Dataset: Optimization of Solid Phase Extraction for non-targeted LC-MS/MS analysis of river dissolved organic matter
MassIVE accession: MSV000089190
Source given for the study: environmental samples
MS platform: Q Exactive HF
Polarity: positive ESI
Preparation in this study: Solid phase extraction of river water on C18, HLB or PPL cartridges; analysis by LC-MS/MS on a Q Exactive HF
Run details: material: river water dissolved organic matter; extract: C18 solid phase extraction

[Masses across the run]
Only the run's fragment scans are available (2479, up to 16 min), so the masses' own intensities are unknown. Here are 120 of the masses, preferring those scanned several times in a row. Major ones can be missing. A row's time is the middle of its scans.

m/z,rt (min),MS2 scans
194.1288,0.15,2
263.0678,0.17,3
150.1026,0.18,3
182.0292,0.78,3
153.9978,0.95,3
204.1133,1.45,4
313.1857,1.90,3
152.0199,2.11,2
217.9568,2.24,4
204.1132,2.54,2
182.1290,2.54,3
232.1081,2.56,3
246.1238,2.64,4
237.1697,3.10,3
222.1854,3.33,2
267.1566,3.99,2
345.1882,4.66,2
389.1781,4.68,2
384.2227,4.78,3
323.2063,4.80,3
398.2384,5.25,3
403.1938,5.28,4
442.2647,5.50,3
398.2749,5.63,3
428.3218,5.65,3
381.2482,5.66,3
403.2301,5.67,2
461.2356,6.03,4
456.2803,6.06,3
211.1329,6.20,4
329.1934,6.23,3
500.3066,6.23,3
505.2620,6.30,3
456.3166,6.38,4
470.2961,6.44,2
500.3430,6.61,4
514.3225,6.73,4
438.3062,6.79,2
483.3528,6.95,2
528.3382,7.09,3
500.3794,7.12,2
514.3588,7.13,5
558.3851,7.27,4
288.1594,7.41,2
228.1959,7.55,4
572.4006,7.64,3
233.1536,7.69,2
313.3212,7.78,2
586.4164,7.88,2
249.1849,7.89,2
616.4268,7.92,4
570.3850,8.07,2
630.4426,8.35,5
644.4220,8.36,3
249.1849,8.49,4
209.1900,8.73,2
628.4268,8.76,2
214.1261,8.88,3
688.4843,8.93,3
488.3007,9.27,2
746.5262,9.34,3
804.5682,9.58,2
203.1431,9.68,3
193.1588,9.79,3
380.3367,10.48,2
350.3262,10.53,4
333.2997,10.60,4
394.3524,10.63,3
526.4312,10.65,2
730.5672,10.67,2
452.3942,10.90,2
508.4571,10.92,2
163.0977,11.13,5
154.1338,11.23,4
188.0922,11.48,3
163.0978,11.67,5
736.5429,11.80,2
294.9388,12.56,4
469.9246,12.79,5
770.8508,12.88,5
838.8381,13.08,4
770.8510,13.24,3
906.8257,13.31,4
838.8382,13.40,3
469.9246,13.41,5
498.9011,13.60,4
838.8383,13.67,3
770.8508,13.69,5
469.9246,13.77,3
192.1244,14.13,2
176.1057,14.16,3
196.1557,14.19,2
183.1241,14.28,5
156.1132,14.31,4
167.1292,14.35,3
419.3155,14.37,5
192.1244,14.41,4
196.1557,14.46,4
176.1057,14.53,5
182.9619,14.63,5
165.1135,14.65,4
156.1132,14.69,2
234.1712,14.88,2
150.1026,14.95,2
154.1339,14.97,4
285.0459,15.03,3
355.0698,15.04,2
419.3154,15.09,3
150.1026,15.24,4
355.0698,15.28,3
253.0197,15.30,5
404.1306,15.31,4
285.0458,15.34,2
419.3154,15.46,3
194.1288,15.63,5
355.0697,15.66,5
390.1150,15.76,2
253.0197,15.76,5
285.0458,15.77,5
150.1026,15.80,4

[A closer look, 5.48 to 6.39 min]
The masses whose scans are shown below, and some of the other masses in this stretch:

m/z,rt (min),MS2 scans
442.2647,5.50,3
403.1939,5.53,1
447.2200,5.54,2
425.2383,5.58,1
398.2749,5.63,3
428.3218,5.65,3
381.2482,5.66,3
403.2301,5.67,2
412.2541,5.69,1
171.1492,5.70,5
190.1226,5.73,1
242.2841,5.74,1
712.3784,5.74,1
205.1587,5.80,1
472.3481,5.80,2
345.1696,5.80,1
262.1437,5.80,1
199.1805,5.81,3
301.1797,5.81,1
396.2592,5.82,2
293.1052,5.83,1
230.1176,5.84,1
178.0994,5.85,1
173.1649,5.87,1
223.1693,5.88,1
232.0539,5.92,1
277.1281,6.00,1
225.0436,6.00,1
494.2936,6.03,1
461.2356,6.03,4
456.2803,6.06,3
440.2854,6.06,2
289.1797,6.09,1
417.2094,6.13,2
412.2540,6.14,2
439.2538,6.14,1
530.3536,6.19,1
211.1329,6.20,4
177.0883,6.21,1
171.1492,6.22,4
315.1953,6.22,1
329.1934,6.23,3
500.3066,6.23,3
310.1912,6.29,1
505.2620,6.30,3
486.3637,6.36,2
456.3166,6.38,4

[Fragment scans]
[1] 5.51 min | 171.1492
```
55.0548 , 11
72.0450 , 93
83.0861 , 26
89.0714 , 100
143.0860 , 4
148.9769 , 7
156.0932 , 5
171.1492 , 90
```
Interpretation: Ion C9H19N2O+, likely [M+H]+ of C9H18N2O; structure open.
Peak assignments:
m/z 171.1492 precursor
m/z 89.0714 C3H9N2O+ (C6H10 lost)
m/z 83.0861 C6H11+ (C3H8N2O lost)
m/z 72.0450 C3H6NO+ (C6H13N lost)
m/z 55.0548 C4H7+
Ranked candidates for C9H18N2O [M+H]+:
0.24 3-Cyclohexyl-1,1-dimethylurea, CN(C)C(=O)NC1CCCCC1
0.76 something else

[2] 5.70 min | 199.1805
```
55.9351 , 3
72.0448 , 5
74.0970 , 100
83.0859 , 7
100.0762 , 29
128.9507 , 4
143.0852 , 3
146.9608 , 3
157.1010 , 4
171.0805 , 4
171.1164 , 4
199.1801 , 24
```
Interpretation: Ion C11H23N2O+, likely [M+H]+ of C11H22N2O; structure open. Class: Organic carbonic acids and derivatives.
Peak assignments:
m/z 199.1801 precursor
m/z 100.0762 C5H10NO+ (C6H13N lost)
m/z 83.0859 C6H11+
m/z 74.0970 C4H12N+
m/z 72.0448 C3H6NO+
Ranked candidates for C11H22N2O [M+H]+:
0.20 3-cyclohexyl-1,1-diethylurea, CCN(CC)C(=O)NC1CCCCC1
0.80 something else

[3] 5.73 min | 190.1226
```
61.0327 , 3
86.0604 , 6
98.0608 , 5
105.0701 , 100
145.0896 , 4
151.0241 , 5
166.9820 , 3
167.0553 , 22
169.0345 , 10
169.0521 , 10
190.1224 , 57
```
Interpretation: The ion is C12H16NO+.
Peak assignments:
m/z 190.1224 precursor
m/z 105.0701 C8H9+ (C4H7NO lost)
m/z 98.0608 C5H8NO+ (C7H8 lost)
m/z 86.0604 C4H8NO+

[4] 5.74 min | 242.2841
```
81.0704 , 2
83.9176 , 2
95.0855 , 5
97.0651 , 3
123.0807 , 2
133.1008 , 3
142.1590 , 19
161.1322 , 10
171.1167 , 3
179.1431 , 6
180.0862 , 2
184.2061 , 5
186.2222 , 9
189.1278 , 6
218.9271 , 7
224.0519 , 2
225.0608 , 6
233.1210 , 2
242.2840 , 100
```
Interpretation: The ion is C16H36N+.

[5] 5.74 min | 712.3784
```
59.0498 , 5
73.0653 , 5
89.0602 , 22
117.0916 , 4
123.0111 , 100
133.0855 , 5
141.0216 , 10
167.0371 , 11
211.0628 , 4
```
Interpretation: C40H48F2N7O3+ fits the precursor's mass; [M+H]+ of C40H47F2N7O3. Structure not assigned.
Peak assignments:
m/z 211.0628 C8H8FN4O2+
m/z 73.0653 C4H9O+
m/z 59.0498 C3H7O+

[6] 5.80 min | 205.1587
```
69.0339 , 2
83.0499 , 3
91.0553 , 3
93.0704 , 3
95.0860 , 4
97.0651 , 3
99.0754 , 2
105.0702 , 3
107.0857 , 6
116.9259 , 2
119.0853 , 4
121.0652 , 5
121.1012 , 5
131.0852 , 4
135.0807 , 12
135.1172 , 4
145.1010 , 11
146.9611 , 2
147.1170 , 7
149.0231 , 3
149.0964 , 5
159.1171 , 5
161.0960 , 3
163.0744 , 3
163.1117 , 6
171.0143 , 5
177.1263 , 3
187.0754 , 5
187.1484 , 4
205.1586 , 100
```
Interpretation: The ion is C14H21O+.
Peak assignments:
m/z 205.1586 precursor
m/z 187.1484 C14H19+ (H2O lost)
m/z 163.1117 C11H15O+ (C3H6 lost)
m/z 161.0960 C11H13O+ (C3H8 lost)
m/z 159.1171 C12H15+ (C2H6O lost)
m/z 149.0964 C10H13O+ (C4H8 lost)
m/z 147.1170 C11H15+ (C3H6O lost)
m/z 145.1010 C11H13+ (C3H8O lost)
m/z 135.1172 C10H15+ (C4H6O lost)
m/z 135.0807 C9H11O+ (C5H10 lost)
m/z 131.0852 C10H11+ (C4H10O lost)
m/z 121.1012 C9H13+ (C5H8O lost)
m/z 121.0652 C8H9O+ (C6H12 lost)
m/z 119.0853 C9H11+ (C5H10O lost)
m/z 107.0857 C8H11+ (C6H10O lost)
m/z 105.0702 C8H9+
m/z 97.0651 C6H9O+
m/z 95.0860 C7H11+
m/z 93.0704 C7H9+
m/z 91.0553 C7H7+
m/z 83.0499 C5H7O+
m/z 69.0339 C4H5O+

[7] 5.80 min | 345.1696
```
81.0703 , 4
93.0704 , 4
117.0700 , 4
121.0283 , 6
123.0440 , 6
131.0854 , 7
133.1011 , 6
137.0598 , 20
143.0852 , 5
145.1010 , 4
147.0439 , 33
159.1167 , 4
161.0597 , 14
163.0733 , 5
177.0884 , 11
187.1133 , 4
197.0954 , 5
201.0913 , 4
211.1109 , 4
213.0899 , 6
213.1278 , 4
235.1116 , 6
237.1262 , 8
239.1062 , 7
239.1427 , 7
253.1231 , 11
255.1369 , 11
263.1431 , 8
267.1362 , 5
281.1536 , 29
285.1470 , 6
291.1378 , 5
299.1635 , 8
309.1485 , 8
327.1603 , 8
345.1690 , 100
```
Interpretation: The ion is C20H25O5+.
Peak assignments:
m/z 345.1690 precursor
m/z 327.1603 C20H23O4+ (H2O lost)
m/z 309.1485 C20H21O3+ (2 H2O lost)
m/z 291.1378 C20H19O2+ (3 H2O lost)
m/z 281.1536 C19H21O2+ (CH2O2 + H2O lost)
m/z 263.1431 C19H19O+
m/z 253.1231 C17H17O2+ (C3H8O3 lost)
m/z 239.1427 C17H19O+
m/z 239.1062 C16H15O2+
m/z 235.1116 C17H15O+
m/z 213.1278 C15H17O+
m/z 201.0913 C13H13O2+
m/z 197.0954 C14H13O+
m/z 161.0597 C10H9O2+
m/z 159.1167 C12H15+
m/z 147.0439 C9H7O2+
m/z 145.1010 C11H13+
m/z 143.0852 C11H11+
m/z 137.0598 C8H9O2+
m/z 133.1011 C10H13+
m/z 131.0854 C10H11+
m/z 123.0440 C7H7O2+
m/z 121.0283 C7H5O2+
m/z 117.0700 C9H9+
m/z 93.0704 C7H9+
m/z 81.0703 C6H9+

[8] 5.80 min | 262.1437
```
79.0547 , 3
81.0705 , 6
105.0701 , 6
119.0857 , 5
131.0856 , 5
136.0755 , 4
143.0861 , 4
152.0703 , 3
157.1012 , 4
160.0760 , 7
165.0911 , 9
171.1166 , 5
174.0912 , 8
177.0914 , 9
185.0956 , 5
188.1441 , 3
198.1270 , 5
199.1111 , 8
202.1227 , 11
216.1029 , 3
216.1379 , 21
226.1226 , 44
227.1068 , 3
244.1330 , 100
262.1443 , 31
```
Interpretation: Ion C15H20NO3+, likely [M+H]+ of C15H19NO3; structure open.
Peak assignments:
m/z 262.1443 precursor
m/z 244.1330 C15H18NO2+ (H2O lost)
m/z 226.1226 C15H16NO+ (2 H2O lost)
m/z 216.1379 C14H18NO+ (CH2O2 lost)
m/z 202.1227 C13H16NO+ (C2H4O2 lost)
m/z 199.1111 C14H15O+ (CH5NO2 lost)
m/z 185.0956 C13H13O+ (C2H7NO2 lost)
m/z 177.0914 C11H13O2+ (C4H7NO lost)
m/z 174.0912 C11H12NO+ (C4H8O2 lost)
m/z 171.1166 C13H15+ (C2H5NO3 lost)
m/z 165.0911 C10H13O2+ (C5H7NO lost)
m/z 160.0760 C10H10NO+
m/z 143.0861 C11H11+
m/z 136.0755 C8H10NO+
m/z 131.0856 C10H11+
m/z 119.0857 C9H11+
m/z 105.0701 C8H9+
m/z 81.0705 C6H9+

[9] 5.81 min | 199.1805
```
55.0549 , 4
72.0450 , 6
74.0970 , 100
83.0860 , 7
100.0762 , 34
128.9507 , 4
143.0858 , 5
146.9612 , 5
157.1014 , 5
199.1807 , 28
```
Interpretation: Ion C11H23N2O+, likely [M+H]+ of C11H22N2O; structure open.
Peak assignments:
m/z 199.1807 precursor
m/z 100.0762 C5H10NO+ (C6H13N lost)
m/z 83.0860 C6H11+
m/z 74.0970 C4H12N+
m/z 72.0450 C3H6NO+
m/z 55.0549 C4H7+
Ranked candidates for C11H22N2O [M+H]+:
0.20 3-cyclohexyl-1,1-diethylurea, CCN(CC)C(=O)NC1CCCCC1
0.80 something else

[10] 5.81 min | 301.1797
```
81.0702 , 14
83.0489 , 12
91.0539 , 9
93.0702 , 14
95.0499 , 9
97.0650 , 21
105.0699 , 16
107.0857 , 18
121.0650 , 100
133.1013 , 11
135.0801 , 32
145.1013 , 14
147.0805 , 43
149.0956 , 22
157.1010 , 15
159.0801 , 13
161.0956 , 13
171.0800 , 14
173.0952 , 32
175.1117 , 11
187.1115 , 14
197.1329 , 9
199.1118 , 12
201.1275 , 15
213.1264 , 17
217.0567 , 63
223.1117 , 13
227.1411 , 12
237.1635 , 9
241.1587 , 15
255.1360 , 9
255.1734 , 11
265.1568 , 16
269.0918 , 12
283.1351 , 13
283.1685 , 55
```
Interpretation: Ion C19H25O3+, likely [M+H]+ of C19H24O3; structure open.
Peak assignments:
m/z 241.1587 C17H21O+ (C2H4O2 lost)
m/z 237.1635 C18H21+ (CH2O2 + H2O lost)
m/z 223.1117 C16H15O+
m/z 201.1275 C14H17O+
m/z 199.1118 C14H15O+
m/z 197.1329 C15H17+
m/z 187.1115 C13H15O+
m/z 175.1117 C12H15O+
m/z 171.0800 C12H11O+
m/z 161.0956 C11H13O+
m/z 159.0801 C11H11O+
m/z 157.1010 C12H13+
m/z 149.0956 C10H13O+
m/z 147.0805 C10H11O+
m/z 145.1013 C11H13+
m/z 135.0801 C9H11O+
m/z 133.1013 C10H13+
m/z 121.0650 C8H9O+
m/z 107.0857 C8H11+
m/z 105.0699 C8H9+
m/z 97.0650 C6H9O+
m/z 95.0499 C6H7O+
m/z 93.0702 C7H9+
m/z 91.0539 C7H7+
m/z 83.0489 C5H7O+
m/z 81.0702 C6H9+
Ranked candidates for C19H24O3 [M+H]+:
0.06 Testolactone, CC12CCC3C(CCC4=CC(=O)C=CC43C)C1CCC(=O)O2
0.04 CC12CCC3C(CCC4=CC(=O)C=CC43C)C1CC(=O)OC2
0.03 CC12C=CC(=O)CC1=CC(O)C1C2CCC2(C)C(=O)CCC12
0.03 CC12C=CC(=O)C=C1CCC1C2C(O)CC2(C)C(=O)CCC12
0.84 something else

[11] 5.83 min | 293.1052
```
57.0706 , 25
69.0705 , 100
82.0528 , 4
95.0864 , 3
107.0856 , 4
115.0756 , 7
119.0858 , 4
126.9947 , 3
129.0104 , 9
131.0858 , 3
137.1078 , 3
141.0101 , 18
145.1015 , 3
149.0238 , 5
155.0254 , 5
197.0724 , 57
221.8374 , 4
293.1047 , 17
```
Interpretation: Climbazole, CC(C)(C)C(=O)C(Oc1ccc(Cl)cc1)n1ccnc1; C15H17ClN2O2, [M+H]+. No standard was run. Class: Phenol ethers.
Peak assignments:
m/z 293.1047 precursor
m/z 197.0724 C11H14ClO+ (C4H4N2O lost)
m/z 155.0254 C8H8ClO+
m/z 141.0101 C7H6ClO+
m/z 129.0104 C6H6ClO+
m/z 119.0858 C9H11+
m/z 115.0756 C6H11O2+
m/z 107.0856 C8H11+
m/z 69.0705 C5H9+
m/z 57.0706 C4H9+
Ranked candidates for C15H17ClN2O2 [M+H]+:
0.98 Climbazole, CC(C)(C)C(=O)C(Oc1ccc(Cl)cc1)n1ccnc1
0.02 something else

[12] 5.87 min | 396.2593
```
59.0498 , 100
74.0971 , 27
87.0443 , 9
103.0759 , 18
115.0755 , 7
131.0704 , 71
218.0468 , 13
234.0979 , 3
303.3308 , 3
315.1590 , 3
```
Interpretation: The ion is C18H38NO8+.
Peak assignments:
m/z 131.0704 C6H11O3+
m/z 115.0755 C6H11O2+
m/z 103.0759 C5H11O2+
m/z 87.0443 C4H7O2+
m/z 59.0498 C3H7O+

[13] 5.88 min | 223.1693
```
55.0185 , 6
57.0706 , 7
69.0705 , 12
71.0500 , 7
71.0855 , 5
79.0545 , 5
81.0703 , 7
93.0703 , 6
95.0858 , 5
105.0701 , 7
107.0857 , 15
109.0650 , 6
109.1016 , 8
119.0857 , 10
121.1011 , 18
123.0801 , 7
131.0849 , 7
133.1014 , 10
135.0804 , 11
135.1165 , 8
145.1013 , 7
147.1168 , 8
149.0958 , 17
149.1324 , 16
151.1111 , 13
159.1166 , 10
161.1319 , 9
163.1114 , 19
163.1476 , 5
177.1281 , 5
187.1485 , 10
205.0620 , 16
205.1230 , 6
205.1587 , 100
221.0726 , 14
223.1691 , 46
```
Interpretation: Ion C14H23O2+, likely [M+H]+ of C14H22O2; structure open.
Peak assignments:
m/z 223.1691 precursor
m/z 205.1587 C14H21O+ (H2O lost)
m/z 187.1485 C14H19+ (2 H2O lost)
m/z 177.1281 C12H17O+ (C2H6O lost)
m/z 163.1476 C12H19+ (C2H4O2 lost)
m/z 163.1114 C11H15O+ (C3H8O lost)
m/z 161.1319 C12H17+ (C2H6O2 lost)
m/z 159.1166 C12H15+
m/z 151.1111 C10H15O+ (C4H8O lost)
m/z 149.1324 C11H17+ (C3H6O2 lost)
m/z 149.0958 C10H13O+ (C4H10O lost)
m/z 147.1168 C11H15+ (C3H8O2 lost)
m/z 145.1013 C11H13+
m/z 135.1165 C10H15+ (C4H8O2 lost)
m/z 135.0804 C9H11O+ (C5H12O lost)
m/z 133.1014 C10H13+ (C4H10O2 lost)
m/z 123.0801 C8H11O+
m/z 121.1011 C9H13+
m/z 119.0857 C9H11+
m/z 109.1016 C8H13+
m/z 109.0650 C7H9O+
m/z 107.0857 C8H11+
m/z 105.0701 C8H9+
m/z 95.0858 C7H11+
m/z 93.0703 C7H9+
m/z 81.0703 C6H9+
m/z 79.0545 C6H7+
m/z 71.0855 C5H11+
m/z 71.0500 C4H7O+
m/z 69.0705 C5H9+
m/z 57.0706 C4H9+
m/z 55.0185 C3H3O+

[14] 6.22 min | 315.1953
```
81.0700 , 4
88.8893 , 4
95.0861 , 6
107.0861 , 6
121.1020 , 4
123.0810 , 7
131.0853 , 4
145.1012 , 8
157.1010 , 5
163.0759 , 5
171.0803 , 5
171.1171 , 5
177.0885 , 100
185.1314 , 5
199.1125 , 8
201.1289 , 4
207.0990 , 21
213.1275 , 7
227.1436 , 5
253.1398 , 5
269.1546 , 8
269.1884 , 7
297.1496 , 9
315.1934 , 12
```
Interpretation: Best ion formula, uncertain: C20H27O3+. Some main peaks are unassigned, so the spectrum may be mixed.

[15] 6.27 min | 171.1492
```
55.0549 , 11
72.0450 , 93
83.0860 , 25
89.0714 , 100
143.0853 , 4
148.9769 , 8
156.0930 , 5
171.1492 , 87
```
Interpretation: Ion C9H19N2O+, likely [M+H]+ of C9H18N2O; structure open.
Peak assignments:
m/z 171.1492 precursor
m/z 89.0714 C3H9N2O+ (C6H10 lost)
m/z 83.0860 C6H11+ (C3H8N2O lost)
m/z 72.0450 C3H6NO+ (C6H13N lost)
m/z 55.0549 C4H7+
Ranked candidates for C9H18N2O [M+H]+:
0.24 3-Cyclohexyl-1,1-dimethylurea, CN(C)C(=O)NC1CCCCC1
0.76 something else

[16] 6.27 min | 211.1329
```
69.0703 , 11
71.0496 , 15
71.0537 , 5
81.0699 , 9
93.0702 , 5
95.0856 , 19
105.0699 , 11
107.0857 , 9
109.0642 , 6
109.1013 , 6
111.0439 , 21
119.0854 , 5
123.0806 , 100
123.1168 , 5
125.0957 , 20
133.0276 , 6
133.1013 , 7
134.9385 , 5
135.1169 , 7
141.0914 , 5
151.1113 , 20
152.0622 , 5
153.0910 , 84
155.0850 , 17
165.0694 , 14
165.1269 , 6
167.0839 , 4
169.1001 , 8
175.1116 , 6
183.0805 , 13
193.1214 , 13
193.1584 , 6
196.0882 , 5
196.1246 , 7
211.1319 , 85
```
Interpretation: Ion C12H19O3+, likely [M+H]+ of C12H18O3; structure open.
Peak assignments:
m/z 211.1319 precursor
m/z 175.1116 C12H15O+ (2 H2O lost)
m/z 165.1269 C11H17O+ (CH2O2 lost)
m/z 153.0910 C9H13O2+ (C3H6O lost)
m/z 151.1113 C10H15O+ (C2H4O2 lost)
m/z 141.0914 C8H13O2+ (C4H6O lost)
m/z 135.1169 C10H15+ (C2H4O3 lost)
m/z 133.1013 C10H13+ (C2H6O3 lost)
m/z 125.0957 C8H13O+ (C4H6O2 lost)
m/z 123.1168 C9H15+ (C3H4O3 lost)
m/z 123.0806 C8H11O+ (C4H8O2 lost)
m/z 119.0854 C9H11+ (C3H8O3 lost)
m/z 111.0439 C6H7O2+
m/z 109.1013 C8H13+
m/z 109.0642 C7H9O+
m/z 107.0857 C8H11+
m/z 105.0699 C8H9+
m/z 95.0856 C7H11+
m/z 93.0702 C7H9+
m/z 81.0699 C6H9+
m/z 71.0496 C4H7O+
m/z 69.0703 C5H9+

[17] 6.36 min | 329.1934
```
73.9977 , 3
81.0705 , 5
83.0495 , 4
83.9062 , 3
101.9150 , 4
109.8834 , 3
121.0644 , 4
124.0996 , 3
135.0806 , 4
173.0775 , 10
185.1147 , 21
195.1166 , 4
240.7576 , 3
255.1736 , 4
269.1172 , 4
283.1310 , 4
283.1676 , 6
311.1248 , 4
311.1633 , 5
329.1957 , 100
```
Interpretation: By mass alone: 135.0806 C9H11O+, 83.0495 C5H7O+.

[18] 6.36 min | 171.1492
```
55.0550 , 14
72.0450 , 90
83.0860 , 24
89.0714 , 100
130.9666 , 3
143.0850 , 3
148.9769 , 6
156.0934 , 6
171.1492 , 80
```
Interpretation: Ion C9H19N2O+, likely [M+H]+ of C9H18N2O; structure open.
Peak assignments:
m/z 171.1492 precursor
m/z 89.0714 C3H9N2O+ (C6H10 lost)
m/z 83.0860 C6H11+ (C3H8N2O lost)
m/z 72.0450 C3H6NO+ (C6H13N lost)
m/z 55.0550 C4H7+
Ranked candidates for C9H18N2O [M+H]+:
0.24 3-Cyclohexyl-1,1-dimethylurea, CN(C)C(=O)NC1CCCCC1
0.76 something else

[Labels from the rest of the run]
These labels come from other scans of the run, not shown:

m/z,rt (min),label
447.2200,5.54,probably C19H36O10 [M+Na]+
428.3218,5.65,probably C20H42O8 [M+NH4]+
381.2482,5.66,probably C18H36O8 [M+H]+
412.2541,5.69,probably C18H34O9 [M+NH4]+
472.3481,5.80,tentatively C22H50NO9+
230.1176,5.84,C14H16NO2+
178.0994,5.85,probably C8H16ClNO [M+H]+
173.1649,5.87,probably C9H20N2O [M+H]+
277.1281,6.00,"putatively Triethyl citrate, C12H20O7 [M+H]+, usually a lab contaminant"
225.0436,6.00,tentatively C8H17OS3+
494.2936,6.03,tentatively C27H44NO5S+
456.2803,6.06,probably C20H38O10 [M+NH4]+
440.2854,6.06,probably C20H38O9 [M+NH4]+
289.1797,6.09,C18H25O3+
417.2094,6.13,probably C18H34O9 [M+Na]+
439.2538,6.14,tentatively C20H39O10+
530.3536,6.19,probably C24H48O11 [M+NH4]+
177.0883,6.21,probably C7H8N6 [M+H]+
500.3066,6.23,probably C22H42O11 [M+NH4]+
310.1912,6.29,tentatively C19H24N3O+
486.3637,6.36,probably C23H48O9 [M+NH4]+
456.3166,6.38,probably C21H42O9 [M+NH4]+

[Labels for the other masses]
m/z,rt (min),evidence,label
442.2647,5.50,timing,probably [M+NH4]+ of the molecule that gives 447.2200 (C19H36O10)
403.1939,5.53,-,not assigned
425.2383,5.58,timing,probably [M+H]+ of the molecule that gives 447.2200 (C19H36O10)
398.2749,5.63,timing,probably [M+NH4]+ of the molecule that gives 381.2482 (C18H36O8)
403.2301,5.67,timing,probably [M+Na]+ of the molecule that gives 381.2482 (C18H36O8)
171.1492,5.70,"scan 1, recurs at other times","probably C9H18N2O [M+H]+ (perhaps background, or a peak's tail)"
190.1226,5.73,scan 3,C12H16NO+
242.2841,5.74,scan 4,probably C16H36N+
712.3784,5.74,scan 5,probably C40H47F2N7O3 [M+H]+
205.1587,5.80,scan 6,C14H21O+
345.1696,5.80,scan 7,C20H25O5+
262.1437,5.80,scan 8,probably C15H19NO3 [M+H]+
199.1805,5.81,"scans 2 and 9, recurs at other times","probably C11H22N2O [M+H]+ (perhaps background, or a peak's tail)"
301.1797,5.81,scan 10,probably C19H24O3 [M+H]+
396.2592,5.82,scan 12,C18H38NO8+
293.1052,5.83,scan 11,"Climbazole, C15H17ClN2O2 [M+H]+"
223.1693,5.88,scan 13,probably C14H22O2 [M+H]+
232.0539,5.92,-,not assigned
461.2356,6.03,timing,probably [M+Na]+ of the molecule that gives 456.2803 (C20H38O10)
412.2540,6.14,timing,probably [M+NH4]+ of the molecule that gives 417.2094 (C18H34O9)
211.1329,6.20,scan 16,probably C12H18O3 [M+H]+
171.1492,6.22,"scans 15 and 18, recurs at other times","probably C9H18N2O [M+H]+ (perhaps background, or a peak's tail)"
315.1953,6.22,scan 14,tentatively C20H27O3+ (the spectrum may be mixed)
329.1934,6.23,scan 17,not assigned
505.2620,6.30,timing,probably [M+Na]+ of the molecule that gives 500.3066 (C22H42O11)

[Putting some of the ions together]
- At 5.54 min, 3 masses probably come from one molecule, C19H36O10: 447.2200 [M+Na]+, 425.2383 [M+H]+ and 442.2647 [M+NH4]+.
- At 5.66 min, 3 masses probably come from one molecule, C18H36O8: 381.2482 [M+H]+, 403.2301 [M+Na]+ and 398.2749 [M+NH4]+.
- At 6.06 min, 2 masses probably come from one molecule, C20H38O10: 456.2803 [M+NH4]+ and 461.2356 [M+Na]+.
- At 6.13 min, 2 masses probably come from one molecule, C18H34O9: 417.2094 [M+Na]+ and 412.2540 [M+NH4]+.
- At 6.23 min, 2 masses probably come from one molecule, C22H42O11: 500.3066 [M+NH4]+ and 505.2620 [M+Na]+.